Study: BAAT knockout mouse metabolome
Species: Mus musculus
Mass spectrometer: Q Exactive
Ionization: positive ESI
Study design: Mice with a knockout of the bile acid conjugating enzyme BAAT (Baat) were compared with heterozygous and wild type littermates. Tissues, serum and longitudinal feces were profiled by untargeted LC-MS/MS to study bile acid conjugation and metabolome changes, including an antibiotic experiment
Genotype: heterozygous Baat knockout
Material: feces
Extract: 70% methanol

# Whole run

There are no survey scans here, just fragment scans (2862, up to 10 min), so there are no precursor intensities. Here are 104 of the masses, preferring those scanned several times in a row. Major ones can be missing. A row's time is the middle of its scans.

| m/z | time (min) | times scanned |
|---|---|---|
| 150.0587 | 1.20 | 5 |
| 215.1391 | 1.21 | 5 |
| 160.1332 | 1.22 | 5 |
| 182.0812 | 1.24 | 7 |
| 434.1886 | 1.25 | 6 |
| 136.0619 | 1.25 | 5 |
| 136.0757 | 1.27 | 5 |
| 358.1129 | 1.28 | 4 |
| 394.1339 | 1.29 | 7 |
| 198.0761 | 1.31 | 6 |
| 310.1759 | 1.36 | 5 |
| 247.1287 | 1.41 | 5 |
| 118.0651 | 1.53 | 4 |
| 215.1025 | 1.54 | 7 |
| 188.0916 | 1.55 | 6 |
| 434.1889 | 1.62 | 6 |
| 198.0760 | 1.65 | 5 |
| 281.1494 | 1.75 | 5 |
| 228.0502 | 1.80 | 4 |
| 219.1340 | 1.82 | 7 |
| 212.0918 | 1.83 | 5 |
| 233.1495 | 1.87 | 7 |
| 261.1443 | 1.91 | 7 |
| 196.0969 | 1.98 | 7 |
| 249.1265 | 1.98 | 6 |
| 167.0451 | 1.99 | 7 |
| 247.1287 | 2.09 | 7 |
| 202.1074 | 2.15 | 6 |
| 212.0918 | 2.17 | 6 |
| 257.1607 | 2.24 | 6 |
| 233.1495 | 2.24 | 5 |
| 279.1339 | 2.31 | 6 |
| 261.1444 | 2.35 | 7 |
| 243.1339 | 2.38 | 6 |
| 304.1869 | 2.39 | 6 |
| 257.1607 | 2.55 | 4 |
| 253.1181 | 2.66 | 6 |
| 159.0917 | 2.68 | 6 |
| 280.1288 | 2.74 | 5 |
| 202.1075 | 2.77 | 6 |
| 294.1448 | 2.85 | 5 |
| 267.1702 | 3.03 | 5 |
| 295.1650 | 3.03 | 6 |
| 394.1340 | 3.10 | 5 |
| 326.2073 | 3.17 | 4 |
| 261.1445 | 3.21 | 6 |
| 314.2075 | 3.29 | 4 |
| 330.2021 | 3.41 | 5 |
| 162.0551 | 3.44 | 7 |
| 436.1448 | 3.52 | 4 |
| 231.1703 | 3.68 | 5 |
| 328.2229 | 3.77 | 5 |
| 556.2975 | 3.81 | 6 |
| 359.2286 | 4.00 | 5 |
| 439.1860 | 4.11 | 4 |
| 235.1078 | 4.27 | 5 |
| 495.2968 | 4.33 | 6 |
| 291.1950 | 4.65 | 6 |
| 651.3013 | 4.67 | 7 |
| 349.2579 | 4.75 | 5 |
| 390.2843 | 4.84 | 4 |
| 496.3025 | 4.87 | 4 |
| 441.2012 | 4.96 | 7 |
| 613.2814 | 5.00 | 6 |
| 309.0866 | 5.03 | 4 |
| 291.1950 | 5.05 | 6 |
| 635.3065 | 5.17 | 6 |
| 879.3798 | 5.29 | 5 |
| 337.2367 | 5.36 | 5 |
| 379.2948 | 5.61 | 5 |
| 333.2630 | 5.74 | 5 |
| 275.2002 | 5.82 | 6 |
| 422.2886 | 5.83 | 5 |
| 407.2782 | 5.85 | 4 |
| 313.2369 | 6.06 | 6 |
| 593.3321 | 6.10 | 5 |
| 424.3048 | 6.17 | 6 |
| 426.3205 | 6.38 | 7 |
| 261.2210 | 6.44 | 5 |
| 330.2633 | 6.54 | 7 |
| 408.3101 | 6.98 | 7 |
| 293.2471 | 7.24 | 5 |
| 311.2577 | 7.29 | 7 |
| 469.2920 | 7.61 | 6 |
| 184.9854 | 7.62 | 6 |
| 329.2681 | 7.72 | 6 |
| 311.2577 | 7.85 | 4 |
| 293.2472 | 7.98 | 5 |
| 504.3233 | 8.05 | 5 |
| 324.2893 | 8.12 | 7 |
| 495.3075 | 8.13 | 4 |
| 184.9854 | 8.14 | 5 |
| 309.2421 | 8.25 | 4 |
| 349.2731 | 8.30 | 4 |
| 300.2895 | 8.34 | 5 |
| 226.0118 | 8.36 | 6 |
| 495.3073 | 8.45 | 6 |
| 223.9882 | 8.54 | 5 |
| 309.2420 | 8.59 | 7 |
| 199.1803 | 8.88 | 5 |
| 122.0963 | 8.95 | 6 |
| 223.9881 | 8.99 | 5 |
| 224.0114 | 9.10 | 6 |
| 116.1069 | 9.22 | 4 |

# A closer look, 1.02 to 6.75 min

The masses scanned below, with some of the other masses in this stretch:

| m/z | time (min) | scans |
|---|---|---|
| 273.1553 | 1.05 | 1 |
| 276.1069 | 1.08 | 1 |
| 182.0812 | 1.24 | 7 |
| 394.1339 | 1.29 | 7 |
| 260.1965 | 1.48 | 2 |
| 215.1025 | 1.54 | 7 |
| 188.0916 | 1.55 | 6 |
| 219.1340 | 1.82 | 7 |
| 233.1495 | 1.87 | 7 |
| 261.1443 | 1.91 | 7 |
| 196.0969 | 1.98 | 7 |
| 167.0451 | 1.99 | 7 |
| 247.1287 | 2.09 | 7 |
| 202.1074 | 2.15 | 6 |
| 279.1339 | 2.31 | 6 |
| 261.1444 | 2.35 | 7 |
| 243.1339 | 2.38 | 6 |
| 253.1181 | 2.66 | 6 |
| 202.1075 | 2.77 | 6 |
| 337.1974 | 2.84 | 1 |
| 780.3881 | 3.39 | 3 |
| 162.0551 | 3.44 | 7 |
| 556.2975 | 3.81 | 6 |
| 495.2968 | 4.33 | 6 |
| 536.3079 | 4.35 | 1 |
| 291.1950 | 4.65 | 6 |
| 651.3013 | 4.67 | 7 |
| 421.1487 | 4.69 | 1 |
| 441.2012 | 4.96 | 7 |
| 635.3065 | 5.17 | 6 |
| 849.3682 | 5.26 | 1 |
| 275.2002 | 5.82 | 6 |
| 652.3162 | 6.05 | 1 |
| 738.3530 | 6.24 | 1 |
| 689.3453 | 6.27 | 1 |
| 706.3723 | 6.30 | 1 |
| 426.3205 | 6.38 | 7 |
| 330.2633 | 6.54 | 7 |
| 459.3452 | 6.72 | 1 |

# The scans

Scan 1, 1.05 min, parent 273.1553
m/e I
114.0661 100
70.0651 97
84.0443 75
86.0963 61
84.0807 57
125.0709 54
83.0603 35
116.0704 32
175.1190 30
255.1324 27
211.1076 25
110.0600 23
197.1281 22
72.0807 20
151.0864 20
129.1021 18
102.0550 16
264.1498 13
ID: Best ion formula, uncertain: C11H21N4O4+. Estimated probability 0.66.
Assigned peaks: 211.1076 = C10H15N2O3+ loss of CH6N2O; 197.1281 = C10H17N2O2+ loss of CH4N2O2; 175.1190 = C6H15N4O2+ loss of C5H6O2; 151.0864 = C8H11N2O+ loss of C3H10N2O3; 129.1021 = C6H13N2O+ loss of C5H8N2O3; 125.0709 = C6H9N2O+ loss of C5H12N2O3; 114.0661 = C4H8N3O+ loss of C7H13NO3; 110.0600 = C6H8NO+ loss of C5H13N3O3; 102.0550 = C4H8NO2+ loss of C7H13N3O2; 86.0963 = C5H12N+ loss of C6H9N3O4; 84.0807 = C5H10N+ loss of C6H11N3O4; 84.0443 = C4H6NO+ loss of C7H15N3O3; 83.0603 = C4H7N2+ loss of C7H14N2O4; 72.0807 = C4H10N+; 70.0651 = C4H8N+

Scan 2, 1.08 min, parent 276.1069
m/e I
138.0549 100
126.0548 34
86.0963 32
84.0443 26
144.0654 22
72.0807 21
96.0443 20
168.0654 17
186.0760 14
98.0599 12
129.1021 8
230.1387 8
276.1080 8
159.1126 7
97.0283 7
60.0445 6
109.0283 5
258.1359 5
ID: [M+H-H2O]+ of C11H19NO8; best candidate, uncertain: N-Acetylmuramic Acid, CC(=O)NC1C(O)OC(CO)C(O)C1OC(C)C(=O)O. Estimated probability 0.62.
Assigned peaks: 276.1080 = precursor; 186.0760 = C8H12NO4+ loss of C3H6O3; 168.0654 = C8H10NO3+ loss of C3H8O4; 144.0654 = C6H10NO3+ loss of C5H8O4; 138.0549 = C7H8NO2+ loss of C4H10O5; 126.0548 = C6H8NO2+ loss of C5H10O5; 109.0283 = C6H5O2+ loss of C5H13NO5; 98.0599 = C5H8NO+ loss of C6H10O6; 97.0283 = C5H5O2+ loss of C6H13NO5; 96.0443 = C5H6NO+ loss of C6H12O6; 86.0963 = C5H12N+ loss of C6H6O7; 84.0443 = C4H6NO+ loss of C7H12O6; 72.0807 = C4H10N+; 60.0445 = C2H6NO+
Candidates, with the chance of each: 69% N-Acetylmuramic Acid, CC(=O)NC1C(O)OC(CO)C(O)C1OC(C)C(=O)O as [M+H-H2O]+; 18% CC(O)=NC1C2OCC(O2)C(O)C1OC(C)C(=O)O as [M+H]+; 13% other

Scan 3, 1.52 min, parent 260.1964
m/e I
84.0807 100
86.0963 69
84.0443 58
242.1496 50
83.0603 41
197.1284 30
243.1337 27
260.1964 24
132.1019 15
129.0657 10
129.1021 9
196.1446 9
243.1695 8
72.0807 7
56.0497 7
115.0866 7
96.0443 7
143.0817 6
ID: Likely Lysyl-Isoleucine, CCC(C)C(NC(=O)C(N)CCCCN)C(=O)O or a close isomer (C12H25N3O3, [M+H]+). Estimated probability 0.72.
Assigned peaks: 260.1964 = precursor; 243.1695 = C12H23N2O3+ loss of NH3; 197.1284 = C10H17N2O2+; 196.1446 = C10H18N3O+; 143.0817 = C6H11N2O2+ loss of C6H15NO; 132.1019 = C6H14NO2+ loss of C6H12N2O; 129.1021 = C6H13N2O+ loss of C6H13NO2; 129.0657 = C5H9N2O2+ loss of C7H17NO; 115.0866 = C5H11N2O+ loss of C7H15NO2; 96.0443 = C5H6NO+; 86.0963 = C5H12N+ loss of C7H14N2O3; 84.0807 = C5H10N+ loss of C7H16N2O3; 84.0443 = C4H6NO+ loss of C8H20N2O2; 83.0603 = C4H7N2+ loss of C8H19NO3; 72.0807 = C4H10N+ loss of C8H16N2O3; 56.0497 = C3H6N+
Candidates for C12H25N3O3 [M+H]+, with the chance of each: 10% Lysyl-Isoleucine, CCC(C)C(NC(=O)C(N)CCCCN)C(=O)O; 6% H-Lys-Leu-OH, CC(C)CC(NC(=O)C(N)CCCCN)C(=O)O; 4% leucyllysine, CC(C)CC(N)C(=O)NC(CCCCN)C(=O)O; 80% other

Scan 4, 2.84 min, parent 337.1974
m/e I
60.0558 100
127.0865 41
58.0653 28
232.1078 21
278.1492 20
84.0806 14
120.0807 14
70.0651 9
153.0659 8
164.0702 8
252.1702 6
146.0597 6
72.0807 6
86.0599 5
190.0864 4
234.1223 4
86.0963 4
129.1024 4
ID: Fragments with one fitting formula: 127.0865 C6H11N2O+, 120.0807 C8H10N+, 86.0599 C4H8NO+, 84.0806 C5H10N+, 72.0807 C4H10N+, 70.0651 C4H8N+, 58.0653 C3H8N+. Formula candidates: C15H25N6O3+, score 0.16. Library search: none.

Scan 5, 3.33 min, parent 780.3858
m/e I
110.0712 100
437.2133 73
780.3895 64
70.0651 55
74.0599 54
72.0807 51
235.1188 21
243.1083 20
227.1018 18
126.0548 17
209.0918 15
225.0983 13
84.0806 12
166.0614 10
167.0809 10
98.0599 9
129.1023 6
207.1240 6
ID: Best ion formula, uncertain: C34H54N9O12+. Estimated probability 0.59.
Assigned peaks: 780.3895 = precursor; 243.1083 = C9H15N4O4+; 235.1188 = C11H15N4O2+; 227.1018 = C10H15N2O4+; 225.0983 = C9H13N4O3+; 209.0918 = C10H13N2O3+; 207.1240 = C10H15N4O+; 167.0809 = C8H11N2O2+; 166.0614 = C7H8N3O2+; 129.1023 = C6H13N2O+; 126.0548 = C6H8NO2+; 110.0712 = C5H8N3+; 98.0599 = C5H8NO+; 84.0806 = C5H10N+; 74.0599 = C3H8NO+; 72.0807 = C4H10N+; 70.0651 = C4H8N+
Candidates for C34H53N9O12 [M+H]+, with the chance of each: 14% CC(=O)NC(C(=O)NC(C(=O)NC(C(=O)N1CCCC1C(=O)N1CCCC1C(=O)NC(Cc1cnc[nH]1)C(=O)NC(CO)C(=O)O)C(C)C)C(C)O)C(C)O (in silico); 86% other

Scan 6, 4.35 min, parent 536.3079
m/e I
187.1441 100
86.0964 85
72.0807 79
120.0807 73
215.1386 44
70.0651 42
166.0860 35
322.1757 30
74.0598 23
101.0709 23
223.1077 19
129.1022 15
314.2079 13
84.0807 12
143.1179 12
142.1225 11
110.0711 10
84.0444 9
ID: C26H42N5O7+; most likely C26H41N5O7 as [M+H]+. No structure assigned. Estimated probability 0.73.
Assigned peaks: 322.1757 = C16H24N3O4+; 314.2079 = C15H28N3O4+; 223.1077 = C11H15N2O3+; 215.1386 = C10H19N2O3+; 187.1441 = C9H19N2O2+; 166.0860 = C9H12NO2+; 143.1179 = C7H15N2O+; 142.1225 = C8H16NO+; 129.1022 = C6H13N2O+; 120.0807 = C8H10N+; 110.0711 = C5H8N3+; 101.0709 = C4H9N2O+; 86.0964 = C5H12N+; 84.0807 = C5H10N+; 84.0444 = C4H6NO+; 74.0598 = C3H8NO+; 72.0807 = C4H10N+; 70.0651 = C4H8N+

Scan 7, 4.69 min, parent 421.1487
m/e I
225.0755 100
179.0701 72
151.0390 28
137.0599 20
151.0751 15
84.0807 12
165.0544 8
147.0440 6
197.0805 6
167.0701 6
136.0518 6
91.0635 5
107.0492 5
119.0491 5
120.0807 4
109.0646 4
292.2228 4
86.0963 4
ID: Fragments with one fitting formula: 137.0599 C8H9O2+, 84.0807 C5H10N+. No confident formula. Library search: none.

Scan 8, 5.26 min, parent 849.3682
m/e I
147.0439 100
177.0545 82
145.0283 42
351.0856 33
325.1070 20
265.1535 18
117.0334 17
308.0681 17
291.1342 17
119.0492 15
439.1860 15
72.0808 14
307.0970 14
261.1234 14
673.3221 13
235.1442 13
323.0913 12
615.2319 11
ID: C47H53N4O11+; most likely C47H52N4O11 as [M+H]+. No structure assigned. Estimated probability 0.84.
Assigned peaks: 673.3221 = C37H45N4O8+ loss of C10H8O3; 615.2319 = C34H35N2O9+; 439.1860 = C24H27N2O6+; 351.0856 = C20H15O6+; 291.1342 = C15H19N2O4+; 265.1535 = C14H21N2O3+; 261.1234 = C14H17N2O3+; 235.1442 = C13H19N2O2+; 177.0545 = C10H9O3+; 147.0439 = C9H7O2+; 145.0283 = C9H5O2+; 119.0492 = C8H7O+; 117.0334 = C8H5O+; 72.0808 = C4H10N+

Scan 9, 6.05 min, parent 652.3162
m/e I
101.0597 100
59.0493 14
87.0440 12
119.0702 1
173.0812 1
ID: Formula candidates: C29H50NO15+, score 0.86. Top candidate: [M+NH4]+ of C29H46O15. Under C29H50NO15+: assigned product ions: 101.0597 C5H9O2+, 87.0440 C4H7O2+, 59.0493 C3H7O+. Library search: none.

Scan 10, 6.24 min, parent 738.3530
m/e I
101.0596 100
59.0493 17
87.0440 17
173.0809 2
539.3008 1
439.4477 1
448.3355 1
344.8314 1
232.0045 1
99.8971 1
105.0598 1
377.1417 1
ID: Formula candidates: C33H56NO17+, score 0.75. Top candidate: [M+NH4]+ of C33H52O17. Under C33H56NO17+: assigned product ions: 101.0596 C5H9O2+, 87.0440 C4H7O2+, 59.0493 C3H7O+. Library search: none.

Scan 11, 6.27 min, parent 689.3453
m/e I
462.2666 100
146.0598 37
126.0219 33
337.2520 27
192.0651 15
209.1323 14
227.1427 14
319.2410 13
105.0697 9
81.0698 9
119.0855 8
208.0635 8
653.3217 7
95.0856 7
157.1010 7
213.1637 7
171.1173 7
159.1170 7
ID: Fragments with one fitting formula: 171.1173 C13H15+, 159.1170 C12H15+, 157.1010 C12H13+, 119.0855 C9H11+, 105.0697 C8H9+, 95.0856 C7H11+, 81.0698 C6H9+. No confident formula. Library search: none.

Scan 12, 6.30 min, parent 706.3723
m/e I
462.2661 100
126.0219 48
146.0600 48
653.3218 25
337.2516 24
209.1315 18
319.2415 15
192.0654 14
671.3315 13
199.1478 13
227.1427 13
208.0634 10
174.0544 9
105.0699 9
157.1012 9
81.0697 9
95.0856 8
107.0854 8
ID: Best ion formula, uncertain: C36H56N3O9S+. Estimated probability 0.56.
Assigned peaks: 462.2661 = C26H40NO4S+; 227.1427 = C16H19O+; 208.0634 = C7H14NO4S+; 199.1478 = C15H19+; 192.0654 = C10H10NO3+; 174.0544 = C10H8NO2+; 157.1012 = C12H13+; 146.0600 = C9H8NO+; 126.0219 = C2H8NO3S+; 107.0854 = C8H11+; 105.0699 = C8H9+; 95.0856 = C7H11+; 81.0697 = C6H9+

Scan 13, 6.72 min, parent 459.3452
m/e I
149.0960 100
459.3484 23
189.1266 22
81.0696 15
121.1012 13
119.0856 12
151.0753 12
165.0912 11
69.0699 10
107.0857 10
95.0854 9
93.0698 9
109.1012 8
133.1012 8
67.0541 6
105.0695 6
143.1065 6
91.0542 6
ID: Best ion formula, uncertain: C29H47O4+. This scan alone may not settle the call. Estimated probability 0.84.
Assigned peaks: 459.3484 = precursor; 189.1266 = C13H17O+; 165.0912 = C10H13O2+; 151.0753 = C9H11O2+; 149.0960 = C10H13O+; 143.1065 = C8H15O2+; 133.1012 = C10H13+; 121.1012 = C9H13+; 119.0856 = C9H11+; 109.1012 = C8H13+; 107.0857 = C8H11+; 105.0695 = C8H9+; 95.0854 = C7H11+; 93.0698 = C7H9+; 91.0542 = C7H7+; 81.0696 = C6H9+; 69.0699 = C5H9+; 67.0541 = C5H7+

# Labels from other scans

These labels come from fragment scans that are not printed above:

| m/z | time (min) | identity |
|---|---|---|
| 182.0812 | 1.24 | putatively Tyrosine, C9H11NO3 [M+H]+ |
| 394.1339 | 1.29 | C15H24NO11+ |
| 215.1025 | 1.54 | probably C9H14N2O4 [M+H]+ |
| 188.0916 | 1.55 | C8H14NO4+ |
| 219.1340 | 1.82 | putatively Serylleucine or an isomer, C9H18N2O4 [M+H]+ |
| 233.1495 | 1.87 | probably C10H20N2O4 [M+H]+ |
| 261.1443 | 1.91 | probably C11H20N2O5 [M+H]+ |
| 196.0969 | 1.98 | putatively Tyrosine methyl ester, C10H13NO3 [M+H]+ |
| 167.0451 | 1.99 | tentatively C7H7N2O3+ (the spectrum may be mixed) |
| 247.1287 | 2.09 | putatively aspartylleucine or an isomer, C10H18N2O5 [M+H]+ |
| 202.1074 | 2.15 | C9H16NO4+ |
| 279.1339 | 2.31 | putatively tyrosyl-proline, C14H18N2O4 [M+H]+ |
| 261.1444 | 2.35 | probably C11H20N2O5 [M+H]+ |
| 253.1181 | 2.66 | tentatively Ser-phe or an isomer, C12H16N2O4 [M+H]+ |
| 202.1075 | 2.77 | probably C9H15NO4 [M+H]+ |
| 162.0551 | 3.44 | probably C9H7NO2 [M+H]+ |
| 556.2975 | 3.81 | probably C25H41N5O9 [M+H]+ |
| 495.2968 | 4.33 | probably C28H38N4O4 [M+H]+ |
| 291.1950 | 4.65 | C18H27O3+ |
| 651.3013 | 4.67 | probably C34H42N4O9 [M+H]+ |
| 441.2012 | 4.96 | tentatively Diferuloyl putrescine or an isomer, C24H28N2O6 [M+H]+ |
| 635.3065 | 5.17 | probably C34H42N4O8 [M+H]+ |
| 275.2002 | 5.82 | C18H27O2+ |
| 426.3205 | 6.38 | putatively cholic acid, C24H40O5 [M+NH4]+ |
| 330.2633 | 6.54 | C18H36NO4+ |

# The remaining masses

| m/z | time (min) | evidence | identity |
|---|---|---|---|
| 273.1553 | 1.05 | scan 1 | tentatively C11H21N4O4+ |
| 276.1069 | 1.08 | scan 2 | tentatively N-Acetylmuramic Acid, C11H19NO8 [M+H-H2O]+ |
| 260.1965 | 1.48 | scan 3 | likely Lysyl-Isoleucine or an isomer, C12H25N3O3 [M+H]+ |
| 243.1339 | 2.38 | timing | probably [M+H-H2O]+ of the molecule that gives 261.1444 (C11H20N2O5) |
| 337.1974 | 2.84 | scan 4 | no label |
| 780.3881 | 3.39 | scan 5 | tentatively C34H54N9O12+ |
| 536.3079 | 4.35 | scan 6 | probably C26H41N5O7 [M+H]+ |
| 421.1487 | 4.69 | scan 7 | no label |
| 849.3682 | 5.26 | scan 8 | probably C47H52N4O11 [M+H]+ |
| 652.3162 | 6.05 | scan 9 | no label |
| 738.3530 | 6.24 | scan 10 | no label |
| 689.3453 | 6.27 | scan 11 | no label |
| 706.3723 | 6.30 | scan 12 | tentatively C36H56N3O9S+ |
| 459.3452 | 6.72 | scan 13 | tentatively C29H47O4+ |

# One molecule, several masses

- At 2.35 min, 2 masses probably come from one molecule, C11H20N2O5: 261.1444 [M+H]+ and 243.1339 [M+H-H2O]+.